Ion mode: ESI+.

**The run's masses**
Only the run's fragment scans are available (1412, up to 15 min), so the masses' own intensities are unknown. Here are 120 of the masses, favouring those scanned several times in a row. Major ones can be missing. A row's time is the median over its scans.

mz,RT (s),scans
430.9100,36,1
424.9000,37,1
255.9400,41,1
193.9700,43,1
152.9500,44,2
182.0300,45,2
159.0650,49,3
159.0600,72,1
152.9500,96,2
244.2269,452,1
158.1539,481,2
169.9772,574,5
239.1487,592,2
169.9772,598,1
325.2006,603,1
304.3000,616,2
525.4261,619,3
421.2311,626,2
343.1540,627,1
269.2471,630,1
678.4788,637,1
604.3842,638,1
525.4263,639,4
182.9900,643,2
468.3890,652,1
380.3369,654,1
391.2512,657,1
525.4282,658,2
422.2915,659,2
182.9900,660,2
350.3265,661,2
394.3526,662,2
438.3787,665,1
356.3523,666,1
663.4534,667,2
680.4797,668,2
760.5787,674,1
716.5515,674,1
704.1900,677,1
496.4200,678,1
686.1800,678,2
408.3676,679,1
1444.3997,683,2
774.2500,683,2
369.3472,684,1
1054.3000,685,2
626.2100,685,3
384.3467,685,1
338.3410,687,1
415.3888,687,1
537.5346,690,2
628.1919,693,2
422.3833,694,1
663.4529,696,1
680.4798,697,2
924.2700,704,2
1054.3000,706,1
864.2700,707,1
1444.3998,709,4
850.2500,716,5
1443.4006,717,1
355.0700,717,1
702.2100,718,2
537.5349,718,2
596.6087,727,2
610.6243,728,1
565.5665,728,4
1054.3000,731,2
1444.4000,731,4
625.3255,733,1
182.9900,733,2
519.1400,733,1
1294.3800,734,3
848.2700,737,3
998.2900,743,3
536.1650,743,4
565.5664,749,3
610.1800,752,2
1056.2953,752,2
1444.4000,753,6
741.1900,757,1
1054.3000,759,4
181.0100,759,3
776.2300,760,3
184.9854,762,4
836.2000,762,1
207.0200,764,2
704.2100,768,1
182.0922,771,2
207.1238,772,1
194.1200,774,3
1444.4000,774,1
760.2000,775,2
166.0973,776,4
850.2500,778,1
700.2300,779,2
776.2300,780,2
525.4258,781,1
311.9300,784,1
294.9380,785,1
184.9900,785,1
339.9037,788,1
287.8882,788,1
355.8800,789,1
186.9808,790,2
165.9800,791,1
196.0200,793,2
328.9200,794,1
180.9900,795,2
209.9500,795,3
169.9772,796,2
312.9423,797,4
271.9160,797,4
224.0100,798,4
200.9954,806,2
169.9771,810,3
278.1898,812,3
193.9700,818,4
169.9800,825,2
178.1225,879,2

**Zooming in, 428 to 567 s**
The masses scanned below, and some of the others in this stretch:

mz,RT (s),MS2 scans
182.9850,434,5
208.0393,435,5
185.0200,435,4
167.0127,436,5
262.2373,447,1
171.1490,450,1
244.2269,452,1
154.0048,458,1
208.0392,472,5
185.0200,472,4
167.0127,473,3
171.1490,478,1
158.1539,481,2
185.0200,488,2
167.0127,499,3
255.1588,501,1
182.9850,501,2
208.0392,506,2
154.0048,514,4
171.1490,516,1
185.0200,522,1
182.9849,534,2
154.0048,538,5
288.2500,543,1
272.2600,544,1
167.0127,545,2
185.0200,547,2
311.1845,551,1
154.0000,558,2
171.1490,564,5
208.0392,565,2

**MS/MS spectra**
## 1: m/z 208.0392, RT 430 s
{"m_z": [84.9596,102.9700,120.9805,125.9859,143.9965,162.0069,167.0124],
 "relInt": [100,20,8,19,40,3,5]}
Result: Probably not a sample metabolite as such: calcium adduct ion, CaC7H10N3O2+. Confidence 0.80.

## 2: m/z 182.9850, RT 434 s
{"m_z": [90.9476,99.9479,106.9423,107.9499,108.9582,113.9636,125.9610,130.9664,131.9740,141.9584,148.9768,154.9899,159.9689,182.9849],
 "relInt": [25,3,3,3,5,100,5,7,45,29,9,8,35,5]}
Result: Probably not a sample metabolite as such: iron adduct ion, FeC5H7N2O2+. Confidence 0.91.

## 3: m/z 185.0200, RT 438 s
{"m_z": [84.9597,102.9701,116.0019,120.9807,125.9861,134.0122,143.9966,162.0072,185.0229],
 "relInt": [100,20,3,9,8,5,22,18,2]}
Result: Likely inorganic or metal-containing ion. Confidence 0.80.

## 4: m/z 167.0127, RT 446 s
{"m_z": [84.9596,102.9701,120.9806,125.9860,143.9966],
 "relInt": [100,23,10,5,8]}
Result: Likely inorganic or metal-containing ion. Confidence 0.80.

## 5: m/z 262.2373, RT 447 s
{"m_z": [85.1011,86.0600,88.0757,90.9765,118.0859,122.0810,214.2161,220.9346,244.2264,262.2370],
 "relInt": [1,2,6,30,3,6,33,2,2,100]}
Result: Ion formula C14H32NO3+; adduct and structure open. Confidence 0.94.
Chance of each structure for C14H32NO3 [M]+: CCCCCCCCCC[N+](O)(CCO)CCO (in silico) (0.15) | none of these (0.85)
Annotated peaks: 262.2370: C14H32NO3+ precursor | 244.2264: C14H30NO2+ (H2O lost) | 214.2161: C13H28NO+ (CH4O2 lost) | 122.0810: C4H12NO3+ | 118.0859: C5H12NO2+ | 88.0757: C4H10NO+ | 86.0600: C4H8NO+

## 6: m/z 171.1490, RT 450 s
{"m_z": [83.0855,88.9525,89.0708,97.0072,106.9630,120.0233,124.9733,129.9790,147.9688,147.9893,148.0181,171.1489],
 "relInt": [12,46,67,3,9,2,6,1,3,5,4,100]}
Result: Ion C9H19N2O+, likely [M+H]+ of C9H18N2O; structure open. Confidence 0.83.
Annotated peaks: 171.1489: C9H19N2O+ precursor | 89.0708: C3H9N2O+ (C6H10 lost) | 83.0855: C6H11+ (C3H8N2O lost)

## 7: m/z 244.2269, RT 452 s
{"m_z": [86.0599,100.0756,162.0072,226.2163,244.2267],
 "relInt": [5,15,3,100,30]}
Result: Ion C14H30NO2+, likely [M+H]+ of C14H29NO2; structure open. Confidence 0.95.
Annotated peaks: 244.2267: C14H30NO2+ precursor | 226.2163: C14H28NO+ (H2O lost) | 100.0756: C5H10NO+ | 86.0599: C4H8NO+

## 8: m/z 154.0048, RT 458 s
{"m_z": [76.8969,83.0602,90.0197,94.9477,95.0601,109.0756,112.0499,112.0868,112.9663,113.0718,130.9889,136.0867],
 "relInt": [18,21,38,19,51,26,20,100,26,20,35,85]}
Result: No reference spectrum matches. Formula: undetermined.

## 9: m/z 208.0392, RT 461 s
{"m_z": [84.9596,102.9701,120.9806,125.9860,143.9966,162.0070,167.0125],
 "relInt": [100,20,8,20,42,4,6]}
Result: Probably not a sample metabolite as such: calcium adduct ion, CaC7H10N3O2+. Confidence 0.80.

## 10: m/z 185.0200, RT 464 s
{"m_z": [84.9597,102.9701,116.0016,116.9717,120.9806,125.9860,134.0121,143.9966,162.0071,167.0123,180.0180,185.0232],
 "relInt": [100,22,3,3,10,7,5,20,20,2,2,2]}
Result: Likely inorganic or metal-containing ion. Confidence 0.80.

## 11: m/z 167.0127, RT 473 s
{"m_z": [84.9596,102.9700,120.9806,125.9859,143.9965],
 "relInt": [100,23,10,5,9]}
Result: Likely inorganic or metal-containing ion. Confidence 0.80.

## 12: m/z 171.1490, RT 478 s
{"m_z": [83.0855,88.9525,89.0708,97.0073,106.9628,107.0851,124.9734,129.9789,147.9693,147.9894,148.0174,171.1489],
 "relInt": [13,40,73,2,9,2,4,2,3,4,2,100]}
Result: Ion C9H19N2O+, likely [M+H]+ of C9H18N2O; structure open. Confidence 0.83.
Annotated peaks: 171.1489: C9H19N2O+ precursor | 89.0708: C3H9N2O+ (C6H10 lost) | 83.0855: C6H11+ (C3H8N2O lost)

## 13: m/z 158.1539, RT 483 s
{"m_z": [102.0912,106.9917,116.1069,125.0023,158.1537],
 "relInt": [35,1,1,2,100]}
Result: Ion C9H20NO+, likely [M+H]+ of C9H19NO; structure open. Confidence 0.90.
Annotated peaks: 158.1537: C9H20NO+ precursor | 102.0912: C5H12NO+ (C4H8 lost)

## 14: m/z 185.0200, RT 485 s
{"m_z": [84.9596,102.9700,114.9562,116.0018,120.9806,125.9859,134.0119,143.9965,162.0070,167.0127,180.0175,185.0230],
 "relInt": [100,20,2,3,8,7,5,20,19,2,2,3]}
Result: Likely inorganic or metal-containing ion. Confidence 0.80.

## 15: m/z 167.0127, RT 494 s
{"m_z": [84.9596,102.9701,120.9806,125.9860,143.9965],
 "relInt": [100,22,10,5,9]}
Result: Likely inorganic or metal-containing ion. Confidence 0.80.

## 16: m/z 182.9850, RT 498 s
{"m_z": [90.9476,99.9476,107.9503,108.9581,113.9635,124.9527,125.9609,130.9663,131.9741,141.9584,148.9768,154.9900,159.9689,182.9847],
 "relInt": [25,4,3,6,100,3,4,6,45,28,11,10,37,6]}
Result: Probably not a sample metabolite as such: iron adduct ion, FeC5H7N2O2+. Confidence 0.91.

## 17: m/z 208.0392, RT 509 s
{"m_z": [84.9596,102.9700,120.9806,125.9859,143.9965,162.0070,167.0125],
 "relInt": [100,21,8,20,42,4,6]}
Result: Probably not a sample metabolite as such: calcium adduct ion, CaC7H10N3O2+. Confidence 0.80.

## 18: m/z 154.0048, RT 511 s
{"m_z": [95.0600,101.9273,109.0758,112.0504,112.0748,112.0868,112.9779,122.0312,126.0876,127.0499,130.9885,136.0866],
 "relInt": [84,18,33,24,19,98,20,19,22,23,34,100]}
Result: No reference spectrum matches. Formula: undetermined.

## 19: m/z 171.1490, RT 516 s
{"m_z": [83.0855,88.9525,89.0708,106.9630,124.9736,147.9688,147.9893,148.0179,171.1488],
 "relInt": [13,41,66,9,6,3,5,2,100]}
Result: Ion C9H19N2O+, likely [M+H]+ of C9H18N2O; structure open. Confidence 0.82.
Annotated peaks: 171.1488: C9H19N2O+ precursor | 89.0708: C3H9N2O+ (C6H10 lost) | 83.0855: C6H11+ (C3H8N2O lost)

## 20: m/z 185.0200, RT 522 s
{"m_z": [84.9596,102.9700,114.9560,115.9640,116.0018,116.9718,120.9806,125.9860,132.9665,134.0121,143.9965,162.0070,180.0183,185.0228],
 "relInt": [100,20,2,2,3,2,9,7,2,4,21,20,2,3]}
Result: Likely inorganic or metal-containing ion. Confidence 0.80.

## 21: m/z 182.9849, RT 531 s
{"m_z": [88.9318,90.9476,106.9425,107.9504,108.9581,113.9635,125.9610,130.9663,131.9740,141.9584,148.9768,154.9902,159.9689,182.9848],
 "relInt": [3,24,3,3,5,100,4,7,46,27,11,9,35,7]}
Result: Likely inorganic or metal-containing ion. Confidence 0.80.

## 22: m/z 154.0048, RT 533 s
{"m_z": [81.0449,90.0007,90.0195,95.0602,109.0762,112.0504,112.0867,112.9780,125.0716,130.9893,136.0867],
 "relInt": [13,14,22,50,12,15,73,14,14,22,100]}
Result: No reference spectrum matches. Formula: undetermined.

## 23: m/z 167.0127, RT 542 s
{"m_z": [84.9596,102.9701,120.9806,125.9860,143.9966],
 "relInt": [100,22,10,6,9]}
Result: Likely inorganic or metal-containing ion. Confidence 0.80.

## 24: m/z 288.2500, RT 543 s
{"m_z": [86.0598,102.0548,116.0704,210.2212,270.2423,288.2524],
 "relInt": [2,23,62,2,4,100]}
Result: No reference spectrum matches. Formula: undetermined.

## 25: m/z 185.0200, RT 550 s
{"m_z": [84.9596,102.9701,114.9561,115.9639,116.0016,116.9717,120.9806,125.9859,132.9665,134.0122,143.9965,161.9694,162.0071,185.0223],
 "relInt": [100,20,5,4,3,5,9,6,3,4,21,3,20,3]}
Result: Likely inorganic or metal-containing ion. Confidence 0.80.

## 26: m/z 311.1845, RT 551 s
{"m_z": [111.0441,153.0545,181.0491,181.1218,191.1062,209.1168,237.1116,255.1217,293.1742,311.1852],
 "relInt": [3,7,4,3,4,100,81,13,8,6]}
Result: Ion C17H27O5+, likely [M+H]+ of C17H26O5; structure open. Confidence 0.83.
Annotated peaks: 311.1852: C17H27O5+ precursor | 293.1742: C17H25O4+ (H2O lost) | 255.1217: C13H19O5+ (C4H8 lost) | 237.1116: C13H17O4+ (C4H10O lost) | 209.1168: C12H17O3+ | 191.1062: C12H15O2+ | 181.0491: C9H9O4+ | 153.0545: C8H9O3+

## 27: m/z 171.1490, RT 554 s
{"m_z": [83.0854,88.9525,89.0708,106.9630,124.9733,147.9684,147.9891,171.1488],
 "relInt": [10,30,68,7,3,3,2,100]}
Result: Ion C9H19N2O+, likely [M+H]+ of C9H18N2O; structure open. Confidence 0.82.
Annotated peaks: 171.1488: C9H19N2O+ precursor | 89.0708: C3H9N2O+ (C6H10 lost) | 83.0854: C6H11+ (C3H8N2O lost)

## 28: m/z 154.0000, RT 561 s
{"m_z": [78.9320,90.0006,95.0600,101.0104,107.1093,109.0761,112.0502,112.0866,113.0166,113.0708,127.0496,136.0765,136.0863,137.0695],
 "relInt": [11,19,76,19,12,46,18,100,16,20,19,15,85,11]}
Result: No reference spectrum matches. Formula: undetermined.

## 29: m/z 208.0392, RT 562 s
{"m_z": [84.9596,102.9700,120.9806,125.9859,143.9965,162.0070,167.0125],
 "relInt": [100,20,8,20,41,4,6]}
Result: Probably not a sample metabolite as such: calcium adduct ion, CaC7H10N3O2+. Confidence 0.80.

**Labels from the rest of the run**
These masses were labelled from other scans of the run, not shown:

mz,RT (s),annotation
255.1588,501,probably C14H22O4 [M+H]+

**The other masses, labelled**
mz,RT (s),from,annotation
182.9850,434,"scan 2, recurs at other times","probably an iron adduct ion (perhaps background, or a peak's tail)"
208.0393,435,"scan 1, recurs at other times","probably a calcium adduct ion (perhaps background, or a peak's tail)"
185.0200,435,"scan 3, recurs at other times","probably an inorganic or metal-containing ion (perhaps background, or a peak's tail)"
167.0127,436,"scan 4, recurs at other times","probably an inorganic or metal-containing ion (perhaps background, or a peak's tail)"
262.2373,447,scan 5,C14H32NO3+
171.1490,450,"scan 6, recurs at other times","probably C9H18N2O [M+H]+ (perhaps background, or a peak's tail)"
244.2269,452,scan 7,probably C14H29NO2 [M+H]+
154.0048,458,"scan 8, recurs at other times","no label (perhaps background, or a peak's tail)"
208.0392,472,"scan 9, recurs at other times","probably a calcium adduct ion (perhaps background, or a peak's tail)"
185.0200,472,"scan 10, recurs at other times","probably an inorganic or metal-containing ion (perhaps background, or a peak's tail)"
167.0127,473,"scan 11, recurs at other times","probably an inorganic or metal-containing ion (perhaps background, or a peak's tail)"
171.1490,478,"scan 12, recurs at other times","probably C9H18N2O [M+H]+ (perhaps background, or a peak's tail)"
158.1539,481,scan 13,probably C9H19NO [M+H]+
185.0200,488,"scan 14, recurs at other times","probably an inorganic or metal-containing ion (perhaps background, or a peak's tail)"
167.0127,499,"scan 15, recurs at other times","probably an inorganic or metal-containing ion (perhaps background, or a peak's tail)"
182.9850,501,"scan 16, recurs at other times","probably an iron adduct ion (perhaps background, or a peak's tail)"
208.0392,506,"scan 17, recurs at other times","probably a calcium adduct ion (perhaps background, or a peak's tail)"
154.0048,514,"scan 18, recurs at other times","no label (perhaps background, or a peak's tail)"
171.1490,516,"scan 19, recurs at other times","probably C9H18N2O [M+H]+ (perhaps background, or a peak's tail)"
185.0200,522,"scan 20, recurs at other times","probably an inorganic or metal-containing ion (perhaps background, or a peak's tail)"
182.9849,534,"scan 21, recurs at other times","probably an inorganic or metal-containing ion (perhaps background, or a peak's tail)"
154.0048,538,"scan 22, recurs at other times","no label (perhaps background, or a peak's tail)"
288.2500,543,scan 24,no label
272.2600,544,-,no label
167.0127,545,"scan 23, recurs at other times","probably an inorganic or metal-containing ion (perhaps background, or a peak's tail)"
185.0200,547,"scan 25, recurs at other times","probably an inorganic or metal-containing ion (perhaps background, or a peak's tail)"
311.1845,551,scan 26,probably C17H26O5 [M+H]+
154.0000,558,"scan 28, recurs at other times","no label (perhaps background, or a peak's tail)"
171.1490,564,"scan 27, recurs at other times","probably C9H18N2O [M+H]+ (perhaps background, or a peak's tail)"
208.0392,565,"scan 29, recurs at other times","probably a calcium adduct ion (perhaps background, or a peak's tail)"